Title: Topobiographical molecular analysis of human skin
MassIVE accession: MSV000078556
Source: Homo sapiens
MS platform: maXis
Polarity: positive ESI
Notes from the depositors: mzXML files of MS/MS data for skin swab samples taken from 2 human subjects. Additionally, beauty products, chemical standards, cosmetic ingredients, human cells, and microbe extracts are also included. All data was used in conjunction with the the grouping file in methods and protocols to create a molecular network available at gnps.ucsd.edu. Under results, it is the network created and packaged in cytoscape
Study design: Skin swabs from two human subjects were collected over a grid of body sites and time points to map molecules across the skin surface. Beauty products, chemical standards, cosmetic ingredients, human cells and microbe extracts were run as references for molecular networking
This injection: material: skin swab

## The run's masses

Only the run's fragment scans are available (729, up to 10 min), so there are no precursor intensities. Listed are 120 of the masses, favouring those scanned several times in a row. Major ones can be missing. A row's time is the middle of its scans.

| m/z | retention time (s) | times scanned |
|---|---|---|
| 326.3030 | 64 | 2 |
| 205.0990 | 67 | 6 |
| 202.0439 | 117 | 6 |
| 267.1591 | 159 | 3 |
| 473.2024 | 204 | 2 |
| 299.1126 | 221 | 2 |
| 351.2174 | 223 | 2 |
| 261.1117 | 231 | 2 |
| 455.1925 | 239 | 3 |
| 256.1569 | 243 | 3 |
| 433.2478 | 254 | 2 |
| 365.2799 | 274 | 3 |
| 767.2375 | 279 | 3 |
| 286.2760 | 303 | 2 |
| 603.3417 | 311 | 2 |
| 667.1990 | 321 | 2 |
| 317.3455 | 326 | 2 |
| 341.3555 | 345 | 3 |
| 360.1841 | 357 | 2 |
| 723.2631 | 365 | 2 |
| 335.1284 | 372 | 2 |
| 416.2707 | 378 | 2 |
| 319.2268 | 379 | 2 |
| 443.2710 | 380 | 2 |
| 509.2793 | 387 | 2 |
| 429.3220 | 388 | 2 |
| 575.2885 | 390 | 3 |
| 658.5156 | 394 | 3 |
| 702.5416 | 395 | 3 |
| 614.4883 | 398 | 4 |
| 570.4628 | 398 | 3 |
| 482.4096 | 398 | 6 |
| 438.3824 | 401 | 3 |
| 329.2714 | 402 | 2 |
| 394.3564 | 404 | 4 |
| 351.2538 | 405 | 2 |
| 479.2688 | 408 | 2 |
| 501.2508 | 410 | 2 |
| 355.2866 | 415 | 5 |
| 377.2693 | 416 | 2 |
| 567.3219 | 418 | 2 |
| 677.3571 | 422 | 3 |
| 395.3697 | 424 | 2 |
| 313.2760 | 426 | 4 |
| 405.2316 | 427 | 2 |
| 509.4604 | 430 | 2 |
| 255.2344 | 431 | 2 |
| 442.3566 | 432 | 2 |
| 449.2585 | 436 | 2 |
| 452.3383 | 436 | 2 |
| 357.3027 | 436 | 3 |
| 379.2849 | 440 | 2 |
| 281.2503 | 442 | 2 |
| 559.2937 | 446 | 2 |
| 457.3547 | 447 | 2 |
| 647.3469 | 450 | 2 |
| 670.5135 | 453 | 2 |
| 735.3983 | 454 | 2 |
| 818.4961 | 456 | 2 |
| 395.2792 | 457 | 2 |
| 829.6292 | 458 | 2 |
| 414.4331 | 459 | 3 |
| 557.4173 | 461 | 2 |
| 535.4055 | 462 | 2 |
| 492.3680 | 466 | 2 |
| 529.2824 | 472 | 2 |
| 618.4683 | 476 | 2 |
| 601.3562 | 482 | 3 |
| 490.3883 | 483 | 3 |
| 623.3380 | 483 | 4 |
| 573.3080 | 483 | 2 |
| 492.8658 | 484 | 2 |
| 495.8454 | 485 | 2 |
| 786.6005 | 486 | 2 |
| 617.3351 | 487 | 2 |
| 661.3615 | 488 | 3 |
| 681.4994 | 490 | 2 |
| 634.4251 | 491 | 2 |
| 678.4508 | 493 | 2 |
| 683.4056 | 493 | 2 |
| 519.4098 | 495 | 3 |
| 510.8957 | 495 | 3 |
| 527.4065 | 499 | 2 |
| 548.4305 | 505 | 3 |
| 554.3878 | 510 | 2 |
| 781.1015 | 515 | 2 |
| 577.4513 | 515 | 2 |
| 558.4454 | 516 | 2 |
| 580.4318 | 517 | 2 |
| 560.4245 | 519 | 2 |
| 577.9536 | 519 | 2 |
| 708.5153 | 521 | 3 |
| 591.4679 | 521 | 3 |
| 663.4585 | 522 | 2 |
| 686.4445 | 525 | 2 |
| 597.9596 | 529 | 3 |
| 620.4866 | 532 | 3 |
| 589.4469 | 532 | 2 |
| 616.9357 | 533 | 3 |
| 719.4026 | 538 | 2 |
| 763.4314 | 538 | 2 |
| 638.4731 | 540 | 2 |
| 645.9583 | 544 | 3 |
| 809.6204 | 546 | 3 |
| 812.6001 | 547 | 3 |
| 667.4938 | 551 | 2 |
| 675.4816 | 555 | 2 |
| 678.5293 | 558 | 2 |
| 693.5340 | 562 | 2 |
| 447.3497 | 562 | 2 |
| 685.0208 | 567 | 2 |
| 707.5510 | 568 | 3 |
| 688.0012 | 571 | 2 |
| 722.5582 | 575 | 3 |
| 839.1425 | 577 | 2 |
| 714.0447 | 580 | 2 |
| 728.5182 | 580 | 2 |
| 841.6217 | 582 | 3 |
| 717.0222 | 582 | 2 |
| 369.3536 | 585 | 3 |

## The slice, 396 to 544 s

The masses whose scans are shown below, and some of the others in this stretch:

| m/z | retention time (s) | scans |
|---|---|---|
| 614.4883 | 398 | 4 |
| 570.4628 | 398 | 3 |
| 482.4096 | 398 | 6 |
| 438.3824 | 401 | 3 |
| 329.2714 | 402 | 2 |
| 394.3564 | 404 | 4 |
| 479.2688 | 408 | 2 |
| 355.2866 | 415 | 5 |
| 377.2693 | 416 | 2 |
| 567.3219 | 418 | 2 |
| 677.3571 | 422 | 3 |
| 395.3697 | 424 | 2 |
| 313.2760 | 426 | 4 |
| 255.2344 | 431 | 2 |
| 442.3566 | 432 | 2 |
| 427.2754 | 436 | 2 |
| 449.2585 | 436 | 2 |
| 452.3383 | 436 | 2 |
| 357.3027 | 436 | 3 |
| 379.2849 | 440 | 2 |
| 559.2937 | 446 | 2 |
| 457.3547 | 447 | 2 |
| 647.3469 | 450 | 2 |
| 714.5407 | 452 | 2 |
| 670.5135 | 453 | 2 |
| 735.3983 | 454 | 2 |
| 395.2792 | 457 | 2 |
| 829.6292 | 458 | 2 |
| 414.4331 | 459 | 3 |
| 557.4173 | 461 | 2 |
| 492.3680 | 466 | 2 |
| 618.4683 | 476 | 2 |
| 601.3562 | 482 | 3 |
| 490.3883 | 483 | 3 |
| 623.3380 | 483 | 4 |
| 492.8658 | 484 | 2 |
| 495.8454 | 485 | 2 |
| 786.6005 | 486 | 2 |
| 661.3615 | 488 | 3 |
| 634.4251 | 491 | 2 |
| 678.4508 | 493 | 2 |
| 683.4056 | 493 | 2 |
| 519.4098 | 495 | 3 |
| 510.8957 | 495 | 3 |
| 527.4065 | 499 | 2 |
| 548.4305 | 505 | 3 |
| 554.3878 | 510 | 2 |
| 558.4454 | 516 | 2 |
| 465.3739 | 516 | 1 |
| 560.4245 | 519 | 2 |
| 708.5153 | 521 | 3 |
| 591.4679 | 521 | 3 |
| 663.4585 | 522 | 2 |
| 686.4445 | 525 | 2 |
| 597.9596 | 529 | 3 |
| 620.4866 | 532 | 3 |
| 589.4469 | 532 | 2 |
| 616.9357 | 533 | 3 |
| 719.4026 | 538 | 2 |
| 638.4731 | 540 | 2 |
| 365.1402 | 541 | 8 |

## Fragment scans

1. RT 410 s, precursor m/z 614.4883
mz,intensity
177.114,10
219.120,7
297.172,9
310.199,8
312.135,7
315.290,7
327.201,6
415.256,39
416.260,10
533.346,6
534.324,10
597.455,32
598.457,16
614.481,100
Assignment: Tentative composition C31H68NO10+. A better scan would help confirm this.

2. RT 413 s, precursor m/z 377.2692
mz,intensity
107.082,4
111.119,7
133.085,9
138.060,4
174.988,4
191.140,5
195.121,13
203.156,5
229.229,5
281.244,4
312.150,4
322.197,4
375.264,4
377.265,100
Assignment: Tentative composition C21H38NaO4+. Another ion of the same compound would help confirm this.

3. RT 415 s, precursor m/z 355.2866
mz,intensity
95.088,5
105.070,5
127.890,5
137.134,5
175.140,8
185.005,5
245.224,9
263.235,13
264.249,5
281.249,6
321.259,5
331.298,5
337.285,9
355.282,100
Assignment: Ion formula C21H39O4+; adduct and structure open. A better scan would help confirm this.

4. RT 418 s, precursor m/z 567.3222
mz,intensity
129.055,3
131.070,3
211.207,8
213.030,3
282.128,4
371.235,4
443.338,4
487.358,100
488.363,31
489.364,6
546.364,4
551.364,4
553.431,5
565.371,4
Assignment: [M+Na]+ of C25H52O10S; a weak lead is CCCCCCCCCCCCCOCCOCCOCCOCCOCCOCCOS(=O)(=O)O or something close to it.
Peak formulas, by exact mass:
- 487.358 = C25H52NaO7+ loss of SO3
- 211.207 = C14H27O+

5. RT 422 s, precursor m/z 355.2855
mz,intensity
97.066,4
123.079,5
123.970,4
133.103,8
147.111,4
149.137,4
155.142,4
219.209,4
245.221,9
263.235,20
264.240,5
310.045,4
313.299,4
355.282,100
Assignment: A weak lead: MG 18:2, C21H38O4, [M+H]+.

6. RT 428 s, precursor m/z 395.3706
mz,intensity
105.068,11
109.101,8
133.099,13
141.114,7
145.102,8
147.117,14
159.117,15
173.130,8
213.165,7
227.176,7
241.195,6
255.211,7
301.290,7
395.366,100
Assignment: Ion C29H47+, likely [M+H-2H2O]+ of C29H50O2; structure open. A better scan would help confirm this.
Peak formulas, by exact mass:
- 395.366 = C29H47+ (precursor)
- 301.290 = C22H37+ loss of C7H10
- 255.211 = C19H27+
- 241.195 = C18H25+
- 227.176 = C17H23+
- 213.165 = C16H21+
- 173.130 = C13H17+
- 159.117 = C12H15+
- 147.117 = C11H15+
- 145.102 = C11H13+
- 133.099 = C10H13+
- 109.101 = C8H13+
- 105.068 = C8H9+

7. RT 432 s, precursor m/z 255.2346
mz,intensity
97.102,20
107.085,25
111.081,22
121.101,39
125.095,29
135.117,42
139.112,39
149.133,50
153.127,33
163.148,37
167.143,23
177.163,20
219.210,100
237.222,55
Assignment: Tentative composition C16H31O2+.
Peak formulas, by exact mass:
- 237.222 = C16H29O+ loss of H2O
- 219.210 = C16H27+ loss of 2 H2O
- 177.163 = C13H21+
- 167.143 = C11H19O+ loss of C5H12O
- 153.127 = C10H17O+
- 139.112 = C9H15O+
- 135.117 = C10H15+
- 125.095 = C8H13O+
- 121.101 = C9H13+
- 111.081 = C7H11O+
- 107.085 = C8H11+
- 97.102 = C7H13+

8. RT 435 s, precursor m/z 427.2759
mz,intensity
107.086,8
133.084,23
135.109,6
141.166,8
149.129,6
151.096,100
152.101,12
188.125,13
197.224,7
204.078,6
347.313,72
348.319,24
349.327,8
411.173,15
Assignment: Ion C20H43O7S+, likely [M+H]+ of C20H42O7S; structure open. A better scan would help confirm this.
Peak formulas, by exact mass:
- 347.313 = C20H43O4+ loss of SO3
- 197.224 = C14H29+
- 151.096 = C6H15O4+
- 133.084 = C6H13O3+
- 107.086 = C8H11+
Chance of each structure for C20H42O7S [M+H]+:
- 2-[2-(2-tetradecoxyethoxy)ethoxy]ethyl hydrogen sulfate, CCCCCCCCCCCCCCOCCOCCOCCOS(=O)(=O)O, p=50%
- none of these, p=50%

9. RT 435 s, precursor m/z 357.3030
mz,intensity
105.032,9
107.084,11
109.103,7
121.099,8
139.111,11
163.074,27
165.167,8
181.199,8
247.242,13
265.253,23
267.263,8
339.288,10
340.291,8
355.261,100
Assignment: Tentative composition C21H41O4+. A better scan would help confirm this. Much of the strong signal is not assigned to this ion.

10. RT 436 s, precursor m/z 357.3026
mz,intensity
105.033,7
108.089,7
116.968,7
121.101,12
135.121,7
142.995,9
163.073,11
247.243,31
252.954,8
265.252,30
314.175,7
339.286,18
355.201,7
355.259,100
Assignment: Tentative composition C21H41O4+. A better scan would help confirm this.

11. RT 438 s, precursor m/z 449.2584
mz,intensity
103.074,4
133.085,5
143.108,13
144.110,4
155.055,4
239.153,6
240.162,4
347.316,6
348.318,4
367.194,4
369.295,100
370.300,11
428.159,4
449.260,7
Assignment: Comes out with scan 8, and the two masses fit one molecule, C20H42O7S, as [M+H]+ there and [M+Na]+ here. [M+Na]+ of C20H42O7S; a weak lead is 2-[2-(2-tetradecoxyethoxy)ethoxy]ethyl hydrogen sulfate, CCCCCCCCCCCCCCOCCOCCOCCOS(=O)(=O)O or something close to it. A better scan would help confirm this.
Peak formulas, by exact mass:
- 369.295 = C20H42NaO4+ loss of SO3
- 155.055 = C4H11O6+
- 133.085 = C6H13O3+
- 103.074 = C5H11O2+

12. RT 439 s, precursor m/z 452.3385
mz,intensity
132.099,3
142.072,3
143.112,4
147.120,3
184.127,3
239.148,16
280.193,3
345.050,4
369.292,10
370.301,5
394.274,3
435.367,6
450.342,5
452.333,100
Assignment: Tentative composition C24H47NNaO5+. Another ion of the same compound would help confirm this.

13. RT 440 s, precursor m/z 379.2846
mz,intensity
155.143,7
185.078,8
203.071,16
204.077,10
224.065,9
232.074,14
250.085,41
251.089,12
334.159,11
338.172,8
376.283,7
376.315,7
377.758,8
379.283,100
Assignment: Ion formula C21H40NaO4+; adduct and structure open. Another ion of the same compound would help confirm this.

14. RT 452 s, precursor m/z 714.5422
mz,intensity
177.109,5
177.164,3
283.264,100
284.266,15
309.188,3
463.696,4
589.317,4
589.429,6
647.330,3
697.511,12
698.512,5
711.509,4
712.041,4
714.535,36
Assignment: [M+NH4]+ of C36H72O12; a weak lead is CCCCCCCCCCCCCCCC(=O)OCCOCCOCCOCCOCCOCCOCCOCCOCCOCCO or something close to it. A better scan would help confirm this.
Peak formulas, by exact mass:
- 714.535 = C36H76NO12+ (precursor)
- 697.511 = C36H73O12+ loss of NH3
- 283.264 = C18H35O2+

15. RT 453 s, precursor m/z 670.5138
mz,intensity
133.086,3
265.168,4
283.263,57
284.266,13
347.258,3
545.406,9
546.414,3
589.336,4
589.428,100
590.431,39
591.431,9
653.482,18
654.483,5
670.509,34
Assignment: [M+NH4]+ of C34H68O11; a weak lead is CCCCCCCCCCCCCCCC(=O)OCCOCCOCCOCCOCCOCCOCCOCCOCCO or something close to it. A better scan would help confirm this.
Peak formulas, by exact mass:
- 670.509 = C34H72NO11+ (precursor)
- 653.482 = C34H69O11+ loss of NH3
- 589.428 = C32H61O9+
- 283.263 = C18H35O2+

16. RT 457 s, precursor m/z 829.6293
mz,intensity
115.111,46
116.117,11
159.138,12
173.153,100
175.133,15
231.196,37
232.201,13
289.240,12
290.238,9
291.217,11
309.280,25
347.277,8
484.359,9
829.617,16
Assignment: Ion C43H89O14+, likely [M+H]+ of C43H88O14; structure open.
Peak formulas, by exact mass:
- 829.617 = C43H89O14+ (precursor)
- 347.277 = C19H39O5+
- 309.280 = C20H37O2+
- 291.217 = C15H31O5+
- 231.196 = C13H27O3+
- 175.133 = C9H19O3+
- 173.153 = C10H21O2+
- 159.138 = C9H19O2+
- 115.111 = C7H15O+
Chance of each structure for C43H88O14 [M+H]+:
- CCCCOC(C)COC(C)COC(C)COC(C)COC(C)COC(C)COC(C)COC(C)COC(C)COC(C)COC(C)COC(C)COC(C)CO, p=18%
- CCCCOCC(C)OCC(C)OCC(C)OCC(C)OCC(C)OCC(C)OCC(C)OCC(C)OCC(C)OCC(C)OCC(C)OCC(C)OCC(C)O (in silico), p=8%
- CCCCOCCCOCCCOCCCOCCCOCCCOCCCOCCCOCCCOCCCOCCCOCCCOCCCOCCCO, p=5%
- none of these, p=69%

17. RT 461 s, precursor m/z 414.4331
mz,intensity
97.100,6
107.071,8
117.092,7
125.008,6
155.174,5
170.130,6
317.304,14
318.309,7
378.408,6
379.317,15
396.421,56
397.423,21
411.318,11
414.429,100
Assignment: Tentative composition C26H56NO2+. A better scan would help confirm this.
Peak formulas, by exact mass:
- 414.429 = C26H56NO2+ (precursor)
- 396.421 = C26H54NO+ loss of H2O
- 378.408 = C26H52N+ loss of 2 H2O
- 117.092 = C6H13O2+
- 97.100 = C7H13+

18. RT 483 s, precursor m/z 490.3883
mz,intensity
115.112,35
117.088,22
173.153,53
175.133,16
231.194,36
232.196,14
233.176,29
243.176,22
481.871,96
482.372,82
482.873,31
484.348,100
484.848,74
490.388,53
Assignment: Tentative composition C30H52NO4+. A better scan would help confirm this. Much of the strong signal is not assigned to this ion.

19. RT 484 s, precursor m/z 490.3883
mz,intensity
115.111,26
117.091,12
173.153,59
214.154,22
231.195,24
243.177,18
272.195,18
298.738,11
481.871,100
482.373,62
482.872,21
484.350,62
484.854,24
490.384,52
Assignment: Tentative composition C30H52NO4+. A better scan would help confirm this. Much of the strong signal is not assigned to this ion.

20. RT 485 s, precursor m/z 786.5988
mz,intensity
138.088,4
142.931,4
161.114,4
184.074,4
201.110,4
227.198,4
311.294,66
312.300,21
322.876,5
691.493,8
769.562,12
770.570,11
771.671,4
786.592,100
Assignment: Ion C40H84NO13+, likely [M+NH4]+ of C40H80O13; structure open. A better scan would help confirm this.
Peak formulas, by exact mass:
- 786.592 = C40H84NO13+ (precursor)
- 769.562 = C40H81O13+ loss of NH3
- 691.493 = C37H71O11+
- 311.294 = C20H39O2+
- 227.198 = C14H27O2+
- 201.110 = C10H17O4+
- 161.114 = C8H17O3+
Chance of each structure for C40H80O13 [M+NH4]+:
- CCCCCCCCCCCCCCCCCC(=O)OCCOCCOCCOCCOCCOCCOCCOCCOCCOCCOCCO, p=33%
- none of these, p=67%

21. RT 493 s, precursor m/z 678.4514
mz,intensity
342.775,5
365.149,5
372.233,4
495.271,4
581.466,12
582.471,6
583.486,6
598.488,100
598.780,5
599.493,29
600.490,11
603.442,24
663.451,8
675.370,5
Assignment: Tentative composition C31H68NO12S+. Another ion of the same compound would help confirm this.

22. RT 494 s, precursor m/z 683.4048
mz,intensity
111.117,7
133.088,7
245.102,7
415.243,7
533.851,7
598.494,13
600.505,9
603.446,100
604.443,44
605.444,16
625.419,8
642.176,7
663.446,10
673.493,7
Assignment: Ion C31H64NaO12S+, likely [M+Na]+ of C31H64O12S; structure open. A better scan would help confirm this.
Peak formulas, by exact mass:
- 625.419 = C31H61O12+
- 603.446 = C31H64NaO9+ loss of SO3
- 415.243 = C20H40NaO5S+
- 245.102 = C11H17O6+
- 111.117 = C8H15+
Chance of each structure for C31H64O12S [M+Na]+:
- CCCCCCCCCCCCCCCOCCOCCOCCOCCOCCOCCOCCOCCOS(=O)(=O)O (in silico), p=15%
- none of these, p=85%

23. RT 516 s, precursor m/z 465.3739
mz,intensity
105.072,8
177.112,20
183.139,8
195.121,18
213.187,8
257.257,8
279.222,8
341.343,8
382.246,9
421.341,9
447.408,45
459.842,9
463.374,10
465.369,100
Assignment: Tentative composition C30H50NaO2+. Another ion of the same compound would help confirm this.

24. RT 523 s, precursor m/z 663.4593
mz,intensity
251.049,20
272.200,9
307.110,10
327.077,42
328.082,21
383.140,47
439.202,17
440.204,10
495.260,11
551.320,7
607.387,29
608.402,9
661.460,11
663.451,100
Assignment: Tentative composition C42H64O4P+.
Peak formulas, by exact mass:
- 663.451 = C42H64O4P+ (precursor)
- 607.387 = C38H56O4P+ loss of C4H8
- 551.320 = C34H48O4P+
- 495.260 = C30H40O4P+
- 439.202 = C26H32O4P+
- 383.140 = C22H24O4P+
Chance of each structure for C42H63O4P [M+H]+:
- Tris(2,4-di-tert-butylphenyl)phosphate, CC(C)(C)c1ccc(OP(=O)(Oc2ccc(C(C)(C)C)cc2C(C)(C)C)Oc2ccc(C(C)(C)C)cc2C(C)(C)C)c(C(C)(C)C)c1, p=14%
- none of these, p=86%

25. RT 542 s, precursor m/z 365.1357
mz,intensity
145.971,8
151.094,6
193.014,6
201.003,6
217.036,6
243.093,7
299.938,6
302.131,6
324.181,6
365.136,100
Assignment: Tentative composition C20H22NaO5+. A better scan would help confirm this.

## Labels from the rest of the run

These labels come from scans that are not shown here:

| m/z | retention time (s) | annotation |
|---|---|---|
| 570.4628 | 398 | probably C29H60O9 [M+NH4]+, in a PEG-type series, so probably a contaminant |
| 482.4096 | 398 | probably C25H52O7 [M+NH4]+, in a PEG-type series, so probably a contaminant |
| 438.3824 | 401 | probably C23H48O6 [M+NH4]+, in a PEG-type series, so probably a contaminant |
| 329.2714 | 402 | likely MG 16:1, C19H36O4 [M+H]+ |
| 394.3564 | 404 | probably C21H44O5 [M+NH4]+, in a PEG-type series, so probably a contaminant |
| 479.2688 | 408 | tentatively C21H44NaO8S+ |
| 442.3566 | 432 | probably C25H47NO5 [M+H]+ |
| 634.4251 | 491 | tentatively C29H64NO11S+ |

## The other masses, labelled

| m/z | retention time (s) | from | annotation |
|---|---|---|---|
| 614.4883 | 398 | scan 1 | tentatively C31H68NO10+, in a PEG-type series, so probably a contaminant |
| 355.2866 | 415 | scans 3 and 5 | tentatively MG 18:2, C21H38O4 [M+H]+ |
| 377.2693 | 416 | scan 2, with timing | probably [M+Na]+ of the molecule that gives 355.2866 (tentatively MG 18:2) |
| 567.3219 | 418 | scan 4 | tentatively CCCCCCCCCCCCCOCCOCCOCCOCCOCCOCCOS(=O)(=O)O or an isomer, C25H52O10S [M+Na]+, usually a lab contaminant |
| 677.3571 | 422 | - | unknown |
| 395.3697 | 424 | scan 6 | probably C29H50O2 [M+H-2H2O]+ |
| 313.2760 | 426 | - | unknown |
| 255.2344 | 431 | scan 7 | tentatively C16H31O2+ |
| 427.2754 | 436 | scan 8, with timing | probably [M+H]+ of the molecule that gives 449.2585 (C20H42O7S), usually a lab contaminant |
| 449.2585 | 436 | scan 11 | tentatively 2-[2-(2-tetradecoxyethoxy)ethoxy]ethyl hydrogen sulfate or an isomer, C20H42O7S [M+Na]+, usually a lab contaminant |
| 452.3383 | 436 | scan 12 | tentatively C24H47NNaO5+ |
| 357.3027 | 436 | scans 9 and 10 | tentatively C21H41O4+ (the spectrum may be mixed) |
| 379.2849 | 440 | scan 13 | probably C21H40NaO4+ |
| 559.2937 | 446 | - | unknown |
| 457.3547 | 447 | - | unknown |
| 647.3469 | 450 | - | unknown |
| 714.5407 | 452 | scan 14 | tentatively CCCCCCCCCCCCCCCC(=O)OCCOCCOCCOCCOCCOCCOCCOCCOCCOCCO or an isomer, C36H72O12 [M+NH4]+, usually a lab contaminant |
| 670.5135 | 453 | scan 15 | tentatively CCCCCCCCCCCCCCCC(=O)OCCOCCOCCOCCOCCOCCOCCOCCOCCO or an isomer, C34H68O11 [M+NH4]+, usually a lab contaminant |
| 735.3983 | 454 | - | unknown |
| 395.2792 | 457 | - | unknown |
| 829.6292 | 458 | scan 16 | probably C43H88O14 [M+H]+ |
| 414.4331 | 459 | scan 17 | tentatively C26H56NO2+ |
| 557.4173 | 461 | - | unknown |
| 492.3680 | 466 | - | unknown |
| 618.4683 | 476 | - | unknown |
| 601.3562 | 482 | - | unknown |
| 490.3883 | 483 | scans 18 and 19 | tentatively C30H52NO4+ (the spectrum may be mixed) |
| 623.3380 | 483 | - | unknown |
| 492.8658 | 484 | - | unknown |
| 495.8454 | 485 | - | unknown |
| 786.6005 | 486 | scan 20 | probably C40H80O13 [M+NH4]+ |
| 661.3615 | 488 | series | probably an ethoxylated polymer, in a series 44.026 Da apart in neutral mass |
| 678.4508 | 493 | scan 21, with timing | probably [M+NH4]+ of the molecule that gives 683.4056 (C31H64O12S) |
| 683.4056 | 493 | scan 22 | probably C31H64O12S [M+Na]+ |
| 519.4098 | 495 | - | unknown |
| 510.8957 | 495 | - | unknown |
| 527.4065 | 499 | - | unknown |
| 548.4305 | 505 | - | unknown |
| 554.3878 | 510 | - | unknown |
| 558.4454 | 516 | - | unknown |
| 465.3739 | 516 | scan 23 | tentatively C30H50NaO2+ |
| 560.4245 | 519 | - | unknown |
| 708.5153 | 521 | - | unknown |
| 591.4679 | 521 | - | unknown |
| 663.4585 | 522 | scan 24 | tentatively C42H64O4P+ |
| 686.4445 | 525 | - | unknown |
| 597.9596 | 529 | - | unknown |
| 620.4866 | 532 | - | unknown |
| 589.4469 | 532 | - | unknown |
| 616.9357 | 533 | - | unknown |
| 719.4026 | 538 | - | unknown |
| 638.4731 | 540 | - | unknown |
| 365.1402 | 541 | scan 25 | tentatively C20H22NaO5+ |

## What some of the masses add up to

- At 415 s, 2 masses probably come from one molecule, tentatively MG 18:2 (C21H38O4): 355.2866 [M+H]+ and 377.2693 [M+Na]+.
- At 436 s, 2 masses probably come from one molecule, tentatively 2-[2-(2-tetradecoxyethoxy)ethoxy]ethyl hydrogen sulfate or an isomer (C20H42O7S), usually a lab contaminant: 449.2585 [M+Na]+ and 427.2754 [M+H]+.
- At 493 s, 2 masses probably come from one molecule, C31H64O12S: 683.4056 [M+Na]+ and 678.4508 [M+NH4]+.